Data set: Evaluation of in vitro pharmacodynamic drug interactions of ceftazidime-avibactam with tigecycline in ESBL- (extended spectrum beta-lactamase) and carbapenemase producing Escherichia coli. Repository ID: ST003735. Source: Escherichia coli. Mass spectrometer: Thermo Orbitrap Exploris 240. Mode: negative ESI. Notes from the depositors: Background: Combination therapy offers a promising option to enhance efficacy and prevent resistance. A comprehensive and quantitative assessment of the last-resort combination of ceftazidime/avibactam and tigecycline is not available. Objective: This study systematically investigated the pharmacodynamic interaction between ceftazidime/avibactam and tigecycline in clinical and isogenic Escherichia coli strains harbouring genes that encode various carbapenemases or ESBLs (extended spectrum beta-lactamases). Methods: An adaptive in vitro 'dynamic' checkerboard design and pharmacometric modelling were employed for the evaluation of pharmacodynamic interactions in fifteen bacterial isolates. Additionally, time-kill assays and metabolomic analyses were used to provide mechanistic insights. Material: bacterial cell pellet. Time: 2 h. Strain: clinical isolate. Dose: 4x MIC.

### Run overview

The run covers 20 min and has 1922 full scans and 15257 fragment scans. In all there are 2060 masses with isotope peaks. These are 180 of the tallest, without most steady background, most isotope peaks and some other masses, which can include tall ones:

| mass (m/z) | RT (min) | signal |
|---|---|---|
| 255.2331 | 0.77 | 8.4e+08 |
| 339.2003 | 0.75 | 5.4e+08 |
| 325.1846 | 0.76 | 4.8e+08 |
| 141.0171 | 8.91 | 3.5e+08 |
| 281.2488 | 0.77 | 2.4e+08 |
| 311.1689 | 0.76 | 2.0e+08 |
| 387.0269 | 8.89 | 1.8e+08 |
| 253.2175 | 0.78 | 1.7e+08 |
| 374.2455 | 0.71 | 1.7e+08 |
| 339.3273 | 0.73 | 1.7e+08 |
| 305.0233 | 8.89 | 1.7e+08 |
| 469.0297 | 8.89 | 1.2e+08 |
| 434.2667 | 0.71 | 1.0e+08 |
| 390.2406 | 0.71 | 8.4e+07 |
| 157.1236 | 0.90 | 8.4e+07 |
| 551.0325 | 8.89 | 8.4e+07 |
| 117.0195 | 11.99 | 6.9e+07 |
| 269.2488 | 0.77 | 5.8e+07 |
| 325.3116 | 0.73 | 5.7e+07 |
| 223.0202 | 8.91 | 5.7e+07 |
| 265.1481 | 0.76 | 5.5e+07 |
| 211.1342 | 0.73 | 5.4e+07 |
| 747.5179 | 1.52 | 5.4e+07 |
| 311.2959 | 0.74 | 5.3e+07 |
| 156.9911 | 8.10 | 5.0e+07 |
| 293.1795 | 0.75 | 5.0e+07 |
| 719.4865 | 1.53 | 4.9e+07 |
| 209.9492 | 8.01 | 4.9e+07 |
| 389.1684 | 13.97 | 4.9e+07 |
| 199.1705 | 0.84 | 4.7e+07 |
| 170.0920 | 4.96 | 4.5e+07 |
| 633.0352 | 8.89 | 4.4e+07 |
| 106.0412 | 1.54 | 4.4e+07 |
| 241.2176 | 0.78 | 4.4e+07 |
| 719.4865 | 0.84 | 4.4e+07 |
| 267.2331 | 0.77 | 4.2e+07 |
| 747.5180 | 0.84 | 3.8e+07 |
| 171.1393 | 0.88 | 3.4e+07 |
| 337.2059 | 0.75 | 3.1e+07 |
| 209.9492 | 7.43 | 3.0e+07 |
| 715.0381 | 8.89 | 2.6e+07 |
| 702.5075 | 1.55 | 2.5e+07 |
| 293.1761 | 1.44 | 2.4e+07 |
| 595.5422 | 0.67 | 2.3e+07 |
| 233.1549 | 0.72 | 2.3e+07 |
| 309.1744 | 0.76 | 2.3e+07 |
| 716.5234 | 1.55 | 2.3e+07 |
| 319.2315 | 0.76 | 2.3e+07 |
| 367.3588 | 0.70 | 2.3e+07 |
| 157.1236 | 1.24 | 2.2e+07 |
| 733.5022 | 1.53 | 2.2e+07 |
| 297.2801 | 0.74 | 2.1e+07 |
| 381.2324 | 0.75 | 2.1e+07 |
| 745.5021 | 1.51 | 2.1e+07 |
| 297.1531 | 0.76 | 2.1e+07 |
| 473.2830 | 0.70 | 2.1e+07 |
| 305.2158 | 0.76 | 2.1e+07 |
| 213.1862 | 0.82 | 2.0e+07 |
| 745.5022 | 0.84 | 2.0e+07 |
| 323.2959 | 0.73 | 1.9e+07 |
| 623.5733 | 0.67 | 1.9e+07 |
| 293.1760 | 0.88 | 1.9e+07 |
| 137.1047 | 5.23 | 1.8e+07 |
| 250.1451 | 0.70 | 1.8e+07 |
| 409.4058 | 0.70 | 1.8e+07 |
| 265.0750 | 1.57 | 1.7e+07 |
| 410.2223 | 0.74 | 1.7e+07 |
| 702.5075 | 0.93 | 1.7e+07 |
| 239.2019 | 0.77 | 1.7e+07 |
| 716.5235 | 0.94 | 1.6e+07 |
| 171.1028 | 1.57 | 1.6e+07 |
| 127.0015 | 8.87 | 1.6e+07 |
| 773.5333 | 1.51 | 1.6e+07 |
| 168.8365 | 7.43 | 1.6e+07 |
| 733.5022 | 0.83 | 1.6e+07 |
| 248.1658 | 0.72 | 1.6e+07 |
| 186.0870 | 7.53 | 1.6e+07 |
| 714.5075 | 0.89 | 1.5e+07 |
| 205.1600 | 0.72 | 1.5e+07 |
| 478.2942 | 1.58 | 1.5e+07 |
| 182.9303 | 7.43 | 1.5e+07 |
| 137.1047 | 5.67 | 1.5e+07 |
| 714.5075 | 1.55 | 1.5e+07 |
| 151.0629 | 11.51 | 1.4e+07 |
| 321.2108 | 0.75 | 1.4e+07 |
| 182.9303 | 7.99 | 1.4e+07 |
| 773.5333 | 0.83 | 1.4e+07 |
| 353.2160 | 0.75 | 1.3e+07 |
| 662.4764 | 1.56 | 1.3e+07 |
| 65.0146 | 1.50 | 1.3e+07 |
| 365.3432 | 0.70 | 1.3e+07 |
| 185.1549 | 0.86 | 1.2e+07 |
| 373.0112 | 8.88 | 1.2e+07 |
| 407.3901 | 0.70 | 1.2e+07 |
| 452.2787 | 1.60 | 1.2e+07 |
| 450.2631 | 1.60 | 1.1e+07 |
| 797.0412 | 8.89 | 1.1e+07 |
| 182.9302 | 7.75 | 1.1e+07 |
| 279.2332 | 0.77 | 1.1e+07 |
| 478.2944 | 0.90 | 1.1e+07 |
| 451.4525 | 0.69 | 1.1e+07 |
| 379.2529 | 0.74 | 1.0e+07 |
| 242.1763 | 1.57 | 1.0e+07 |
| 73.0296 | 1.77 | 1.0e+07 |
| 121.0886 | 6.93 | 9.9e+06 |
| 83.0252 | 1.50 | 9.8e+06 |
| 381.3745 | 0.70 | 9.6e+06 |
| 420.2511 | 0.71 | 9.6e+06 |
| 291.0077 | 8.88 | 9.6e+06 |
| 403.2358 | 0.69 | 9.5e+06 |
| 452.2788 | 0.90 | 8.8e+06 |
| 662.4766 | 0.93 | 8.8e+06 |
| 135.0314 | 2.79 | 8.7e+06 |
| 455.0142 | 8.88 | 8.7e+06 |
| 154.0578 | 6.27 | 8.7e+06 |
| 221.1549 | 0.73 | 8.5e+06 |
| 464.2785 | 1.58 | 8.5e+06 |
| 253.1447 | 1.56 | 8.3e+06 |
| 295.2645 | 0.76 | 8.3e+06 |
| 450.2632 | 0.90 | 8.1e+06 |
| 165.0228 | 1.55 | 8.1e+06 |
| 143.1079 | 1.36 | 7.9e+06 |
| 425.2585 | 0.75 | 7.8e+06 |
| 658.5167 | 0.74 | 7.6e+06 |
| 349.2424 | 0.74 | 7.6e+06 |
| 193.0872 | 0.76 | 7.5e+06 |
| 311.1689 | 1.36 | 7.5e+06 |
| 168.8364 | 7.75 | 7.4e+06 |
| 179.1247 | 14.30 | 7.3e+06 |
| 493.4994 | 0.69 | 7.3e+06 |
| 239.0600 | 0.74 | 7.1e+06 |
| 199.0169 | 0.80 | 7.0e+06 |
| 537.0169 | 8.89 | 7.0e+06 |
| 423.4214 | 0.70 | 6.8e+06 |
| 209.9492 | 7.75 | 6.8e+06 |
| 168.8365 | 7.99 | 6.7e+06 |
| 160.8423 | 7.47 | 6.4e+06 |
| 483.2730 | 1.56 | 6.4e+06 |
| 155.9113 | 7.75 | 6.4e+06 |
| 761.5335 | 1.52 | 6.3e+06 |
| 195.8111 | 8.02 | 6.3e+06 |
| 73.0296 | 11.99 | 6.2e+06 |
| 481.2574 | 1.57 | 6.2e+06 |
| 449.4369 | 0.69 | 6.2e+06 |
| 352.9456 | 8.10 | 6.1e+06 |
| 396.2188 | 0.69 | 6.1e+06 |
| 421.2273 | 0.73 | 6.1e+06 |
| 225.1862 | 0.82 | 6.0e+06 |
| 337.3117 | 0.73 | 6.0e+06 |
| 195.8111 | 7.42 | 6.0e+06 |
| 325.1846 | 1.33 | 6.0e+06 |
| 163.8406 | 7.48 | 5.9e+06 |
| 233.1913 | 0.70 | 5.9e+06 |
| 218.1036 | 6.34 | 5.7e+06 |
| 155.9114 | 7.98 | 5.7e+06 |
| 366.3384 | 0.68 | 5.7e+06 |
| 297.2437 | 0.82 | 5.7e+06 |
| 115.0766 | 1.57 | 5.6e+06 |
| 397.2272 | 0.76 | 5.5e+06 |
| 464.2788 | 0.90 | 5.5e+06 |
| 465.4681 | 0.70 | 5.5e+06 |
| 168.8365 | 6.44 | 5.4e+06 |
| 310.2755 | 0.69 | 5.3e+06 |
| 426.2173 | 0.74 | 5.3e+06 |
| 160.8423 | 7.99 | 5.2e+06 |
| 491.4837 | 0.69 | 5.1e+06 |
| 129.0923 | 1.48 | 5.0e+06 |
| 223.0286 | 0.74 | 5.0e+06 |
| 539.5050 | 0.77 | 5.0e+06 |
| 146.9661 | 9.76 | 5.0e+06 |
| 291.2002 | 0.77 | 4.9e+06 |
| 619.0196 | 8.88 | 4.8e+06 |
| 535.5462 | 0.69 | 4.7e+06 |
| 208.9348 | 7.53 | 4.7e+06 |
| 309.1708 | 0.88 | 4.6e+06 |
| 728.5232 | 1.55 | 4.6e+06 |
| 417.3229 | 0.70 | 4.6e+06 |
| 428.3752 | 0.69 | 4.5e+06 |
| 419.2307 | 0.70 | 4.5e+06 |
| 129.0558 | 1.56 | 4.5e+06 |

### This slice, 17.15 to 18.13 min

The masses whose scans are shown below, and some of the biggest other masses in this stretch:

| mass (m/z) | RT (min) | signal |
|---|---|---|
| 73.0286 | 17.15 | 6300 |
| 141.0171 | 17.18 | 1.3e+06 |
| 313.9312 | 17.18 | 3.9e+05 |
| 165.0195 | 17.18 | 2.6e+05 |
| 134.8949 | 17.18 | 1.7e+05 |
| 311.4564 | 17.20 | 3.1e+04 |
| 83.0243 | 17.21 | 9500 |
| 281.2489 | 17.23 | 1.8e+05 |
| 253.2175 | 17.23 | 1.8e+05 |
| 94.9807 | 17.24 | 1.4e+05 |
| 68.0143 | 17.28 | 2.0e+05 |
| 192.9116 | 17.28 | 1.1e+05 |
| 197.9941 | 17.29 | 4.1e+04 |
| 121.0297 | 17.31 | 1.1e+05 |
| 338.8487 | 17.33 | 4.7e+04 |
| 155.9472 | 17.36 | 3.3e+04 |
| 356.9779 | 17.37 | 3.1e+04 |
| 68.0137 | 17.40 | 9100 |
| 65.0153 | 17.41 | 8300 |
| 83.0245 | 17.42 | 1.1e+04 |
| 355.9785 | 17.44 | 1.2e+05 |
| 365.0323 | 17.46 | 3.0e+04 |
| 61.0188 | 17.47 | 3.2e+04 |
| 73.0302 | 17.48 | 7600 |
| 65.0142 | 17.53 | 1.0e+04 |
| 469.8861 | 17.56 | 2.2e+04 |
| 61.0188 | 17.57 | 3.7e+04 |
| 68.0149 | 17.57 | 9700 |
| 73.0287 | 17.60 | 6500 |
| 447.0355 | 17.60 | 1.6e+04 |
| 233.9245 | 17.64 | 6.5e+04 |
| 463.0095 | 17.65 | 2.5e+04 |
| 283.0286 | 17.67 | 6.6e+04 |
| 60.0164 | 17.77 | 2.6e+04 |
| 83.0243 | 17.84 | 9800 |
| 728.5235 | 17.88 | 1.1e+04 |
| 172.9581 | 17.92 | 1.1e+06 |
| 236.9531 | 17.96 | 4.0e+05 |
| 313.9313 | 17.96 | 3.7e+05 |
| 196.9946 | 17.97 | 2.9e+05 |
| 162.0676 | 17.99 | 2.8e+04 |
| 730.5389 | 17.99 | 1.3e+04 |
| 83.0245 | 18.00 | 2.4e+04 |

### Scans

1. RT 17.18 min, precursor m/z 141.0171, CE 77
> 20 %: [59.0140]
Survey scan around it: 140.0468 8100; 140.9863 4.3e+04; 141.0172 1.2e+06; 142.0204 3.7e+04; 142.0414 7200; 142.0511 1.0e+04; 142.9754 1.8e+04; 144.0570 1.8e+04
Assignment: Best ion formula, uncertain: C4H6NaO4-. Another ion of the same compound would help confirm this.
Annotated peaks: 59.0140: C2H3O2- (C2H3NaO2 lost)

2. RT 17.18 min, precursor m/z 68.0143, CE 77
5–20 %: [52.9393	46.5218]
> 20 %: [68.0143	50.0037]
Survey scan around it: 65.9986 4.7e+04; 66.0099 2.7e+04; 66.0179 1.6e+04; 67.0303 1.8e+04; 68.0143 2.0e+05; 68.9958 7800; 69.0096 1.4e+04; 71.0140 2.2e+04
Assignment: Likely formula C3H3NO ([M-H]-, ion C3H2NO-).
Annotated peaks: 50.0037: C3N- (H2O lost); 68.0143: C3H2NO- (precursor)

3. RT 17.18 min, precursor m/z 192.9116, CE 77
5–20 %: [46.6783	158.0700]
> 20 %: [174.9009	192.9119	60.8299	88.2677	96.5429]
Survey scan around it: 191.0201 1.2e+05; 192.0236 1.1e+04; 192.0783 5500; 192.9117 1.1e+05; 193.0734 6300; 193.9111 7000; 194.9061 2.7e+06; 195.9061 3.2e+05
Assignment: Likely inorganic or metal-containing ion. A better scan would help confirm this.

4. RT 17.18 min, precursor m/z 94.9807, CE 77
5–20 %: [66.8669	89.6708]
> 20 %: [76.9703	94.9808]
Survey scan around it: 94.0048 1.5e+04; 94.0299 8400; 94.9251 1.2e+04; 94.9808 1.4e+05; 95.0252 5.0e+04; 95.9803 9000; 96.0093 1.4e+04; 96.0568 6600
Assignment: The ion is CH3O3S-. A better scan would help confirm this.
Annotated peaks: 76.9703: CHO2S- (H2O lost); 94.9808: CH3O3S- (precursor)
Possible structures for CH4O3S [M-H]- (probability): Methanesulfonic acid, CS(=O)(=O)O, p=23%; C=S(=O)(O)O, p=3%; other, p=74%

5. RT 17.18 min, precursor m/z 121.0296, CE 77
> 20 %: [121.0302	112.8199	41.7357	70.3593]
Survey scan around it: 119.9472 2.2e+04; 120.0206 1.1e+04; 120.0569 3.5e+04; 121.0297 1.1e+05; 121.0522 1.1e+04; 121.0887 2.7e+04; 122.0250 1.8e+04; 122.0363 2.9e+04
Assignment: The ion is C7H5O2-. A better scan would help confirm this.

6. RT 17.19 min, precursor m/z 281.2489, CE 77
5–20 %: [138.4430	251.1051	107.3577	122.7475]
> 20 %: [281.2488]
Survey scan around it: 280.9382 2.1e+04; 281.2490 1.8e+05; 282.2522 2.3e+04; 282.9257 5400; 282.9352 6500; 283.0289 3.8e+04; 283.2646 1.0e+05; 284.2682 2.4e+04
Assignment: The ion is C18H33O2-. A better scan would help confirm this.

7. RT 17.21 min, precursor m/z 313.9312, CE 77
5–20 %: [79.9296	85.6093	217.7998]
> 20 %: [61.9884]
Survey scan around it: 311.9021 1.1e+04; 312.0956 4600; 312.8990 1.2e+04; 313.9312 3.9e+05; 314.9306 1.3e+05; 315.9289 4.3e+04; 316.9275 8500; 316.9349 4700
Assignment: Likely inorganic or metal-containing ion. A better scan would help confirm this.

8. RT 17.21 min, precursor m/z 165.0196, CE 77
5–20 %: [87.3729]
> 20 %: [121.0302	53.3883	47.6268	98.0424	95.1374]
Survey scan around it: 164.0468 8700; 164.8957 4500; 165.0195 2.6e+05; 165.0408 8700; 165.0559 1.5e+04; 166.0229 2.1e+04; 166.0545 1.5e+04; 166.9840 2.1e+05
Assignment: The ion is C8H5O4-. A better scan would help confirm this. Much of the strong signal is not assigned to this ion.

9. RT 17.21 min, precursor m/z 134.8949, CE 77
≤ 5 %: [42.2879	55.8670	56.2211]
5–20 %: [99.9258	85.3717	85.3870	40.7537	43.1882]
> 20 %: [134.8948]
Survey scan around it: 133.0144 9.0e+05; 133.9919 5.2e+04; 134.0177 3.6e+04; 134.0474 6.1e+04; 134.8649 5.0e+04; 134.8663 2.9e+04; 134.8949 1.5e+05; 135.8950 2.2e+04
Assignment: Likely inorganic or metal-containing ion. A better scan would help confirm this.

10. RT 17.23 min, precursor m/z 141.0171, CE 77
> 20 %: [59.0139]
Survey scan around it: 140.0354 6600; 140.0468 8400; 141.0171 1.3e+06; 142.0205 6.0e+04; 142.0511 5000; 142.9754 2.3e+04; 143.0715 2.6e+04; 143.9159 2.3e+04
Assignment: Best ion formula, uncertain: C4H6NaO4-. Another ion of the same compound would help confirm this.
Annotated peaks: 59.0139: C2H3O2- (C2H3NaO2 lost)

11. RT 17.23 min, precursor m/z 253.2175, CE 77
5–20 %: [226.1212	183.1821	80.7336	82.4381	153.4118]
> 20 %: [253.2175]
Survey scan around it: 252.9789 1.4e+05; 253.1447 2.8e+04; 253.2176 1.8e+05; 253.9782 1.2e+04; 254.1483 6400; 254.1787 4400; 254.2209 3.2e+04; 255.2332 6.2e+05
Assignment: The ion is C16H29O2-. A better scan would help confirm this.

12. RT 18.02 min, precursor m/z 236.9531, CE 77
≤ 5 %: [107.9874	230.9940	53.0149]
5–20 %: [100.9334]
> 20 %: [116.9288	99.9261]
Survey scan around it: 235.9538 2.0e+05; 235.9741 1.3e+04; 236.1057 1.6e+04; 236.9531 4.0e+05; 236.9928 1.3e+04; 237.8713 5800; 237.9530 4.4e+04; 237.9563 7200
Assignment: Likely inorganic or metal-containing ion. A better scan would help confirm this.

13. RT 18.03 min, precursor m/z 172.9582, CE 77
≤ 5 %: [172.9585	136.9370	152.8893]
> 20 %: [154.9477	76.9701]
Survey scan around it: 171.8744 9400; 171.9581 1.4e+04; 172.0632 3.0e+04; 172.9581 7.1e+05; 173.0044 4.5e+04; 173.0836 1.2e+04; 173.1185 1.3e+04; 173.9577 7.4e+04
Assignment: Best ion formula, uncertain: C2H5O5S2-. A better scan would help confirm this.
Annotated peaks: 76.9701: CHO2S- (CH4O3S lost); 154.9477: C2H3O4S2- (H2O lost); 172.9585: C2H5O5S2- (precursor)

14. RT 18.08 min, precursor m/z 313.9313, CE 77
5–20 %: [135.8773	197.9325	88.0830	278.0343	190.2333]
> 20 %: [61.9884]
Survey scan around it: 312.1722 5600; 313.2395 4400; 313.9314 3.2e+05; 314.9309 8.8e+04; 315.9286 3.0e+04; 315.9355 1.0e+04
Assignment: Likely inorganic or metal-containing ion. A better scan would help confirm this.

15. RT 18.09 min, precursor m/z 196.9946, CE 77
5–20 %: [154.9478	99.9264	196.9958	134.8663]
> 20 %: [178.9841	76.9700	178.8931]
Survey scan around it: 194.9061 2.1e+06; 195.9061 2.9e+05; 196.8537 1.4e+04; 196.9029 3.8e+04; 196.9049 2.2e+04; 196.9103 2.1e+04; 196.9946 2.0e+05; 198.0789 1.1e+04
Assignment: Likely inorganic or metal-containing ion.

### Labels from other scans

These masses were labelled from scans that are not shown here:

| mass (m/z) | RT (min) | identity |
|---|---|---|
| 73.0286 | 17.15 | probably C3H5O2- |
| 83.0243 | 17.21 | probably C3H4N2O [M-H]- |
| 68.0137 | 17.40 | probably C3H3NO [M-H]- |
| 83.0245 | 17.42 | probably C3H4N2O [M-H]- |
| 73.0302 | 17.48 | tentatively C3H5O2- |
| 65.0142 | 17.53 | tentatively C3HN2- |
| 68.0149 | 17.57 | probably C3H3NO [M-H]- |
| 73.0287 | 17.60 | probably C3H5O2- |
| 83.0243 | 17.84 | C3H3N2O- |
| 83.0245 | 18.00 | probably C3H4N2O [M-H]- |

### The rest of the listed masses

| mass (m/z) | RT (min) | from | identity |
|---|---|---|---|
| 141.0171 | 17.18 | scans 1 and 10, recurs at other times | tentatively C4H6NaO4- (perhaps background, or a peak's tail) |
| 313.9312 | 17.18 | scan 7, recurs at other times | probably an inorganic or metal-containing ion (perhaps background, or a peak's tail) |
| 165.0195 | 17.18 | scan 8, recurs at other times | probably C8H5O4- (the spectrum may be mixed) (perhaps background, or a peak's tail) |
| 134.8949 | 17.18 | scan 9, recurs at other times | probably an inorganic or metal-containing ion (perhaps background, or a peak's tail) |
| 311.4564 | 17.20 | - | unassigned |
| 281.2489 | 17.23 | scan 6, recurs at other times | probably C18H33O2- (perhaps background, or a peak's tail) |
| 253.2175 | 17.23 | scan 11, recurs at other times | probably C16H29O2- (perhaps background, or a peak's tail) |
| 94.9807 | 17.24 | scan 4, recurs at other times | probably CH3O3S- (perhaps background, or a peak's tail) |
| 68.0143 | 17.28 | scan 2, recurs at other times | probably C3H3NO [M-H]- (perhaps background, or a peak's tail) |
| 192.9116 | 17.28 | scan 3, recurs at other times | probably an inorganic or metal-containing ion (perhaps background, or a peak's tail) |
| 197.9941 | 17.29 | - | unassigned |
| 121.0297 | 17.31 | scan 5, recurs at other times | probably C7H5O2- (perhaps background, or a peak's tail) |
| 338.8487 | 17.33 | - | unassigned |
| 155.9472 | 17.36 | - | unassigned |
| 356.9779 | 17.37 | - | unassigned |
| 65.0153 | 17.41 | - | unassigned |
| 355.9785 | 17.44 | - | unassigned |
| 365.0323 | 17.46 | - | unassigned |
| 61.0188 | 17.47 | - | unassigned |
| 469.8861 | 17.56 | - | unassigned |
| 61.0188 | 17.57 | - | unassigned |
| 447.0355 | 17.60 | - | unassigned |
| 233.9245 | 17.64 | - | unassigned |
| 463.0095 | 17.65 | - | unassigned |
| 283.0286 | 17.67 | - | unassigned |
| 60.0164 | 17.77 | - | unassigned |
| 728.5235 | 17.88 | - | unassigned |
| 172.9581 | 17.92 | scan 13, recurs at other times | tentatively C2H5O5S2- (perhaps background, or a peak's tail) |
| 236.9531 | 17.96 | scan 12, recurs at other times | probably an inorganic or metal-containing ion (perhaps background, or a peak's tail) |
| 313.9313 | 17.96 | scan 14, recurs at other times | probably an inorganic or metal-containing ion (perhaps background, or a peak's tail) |
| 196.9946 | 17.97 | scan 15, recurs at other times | probably an inorganic or metal-containing ion (perhaps background, or a peak's tail) |
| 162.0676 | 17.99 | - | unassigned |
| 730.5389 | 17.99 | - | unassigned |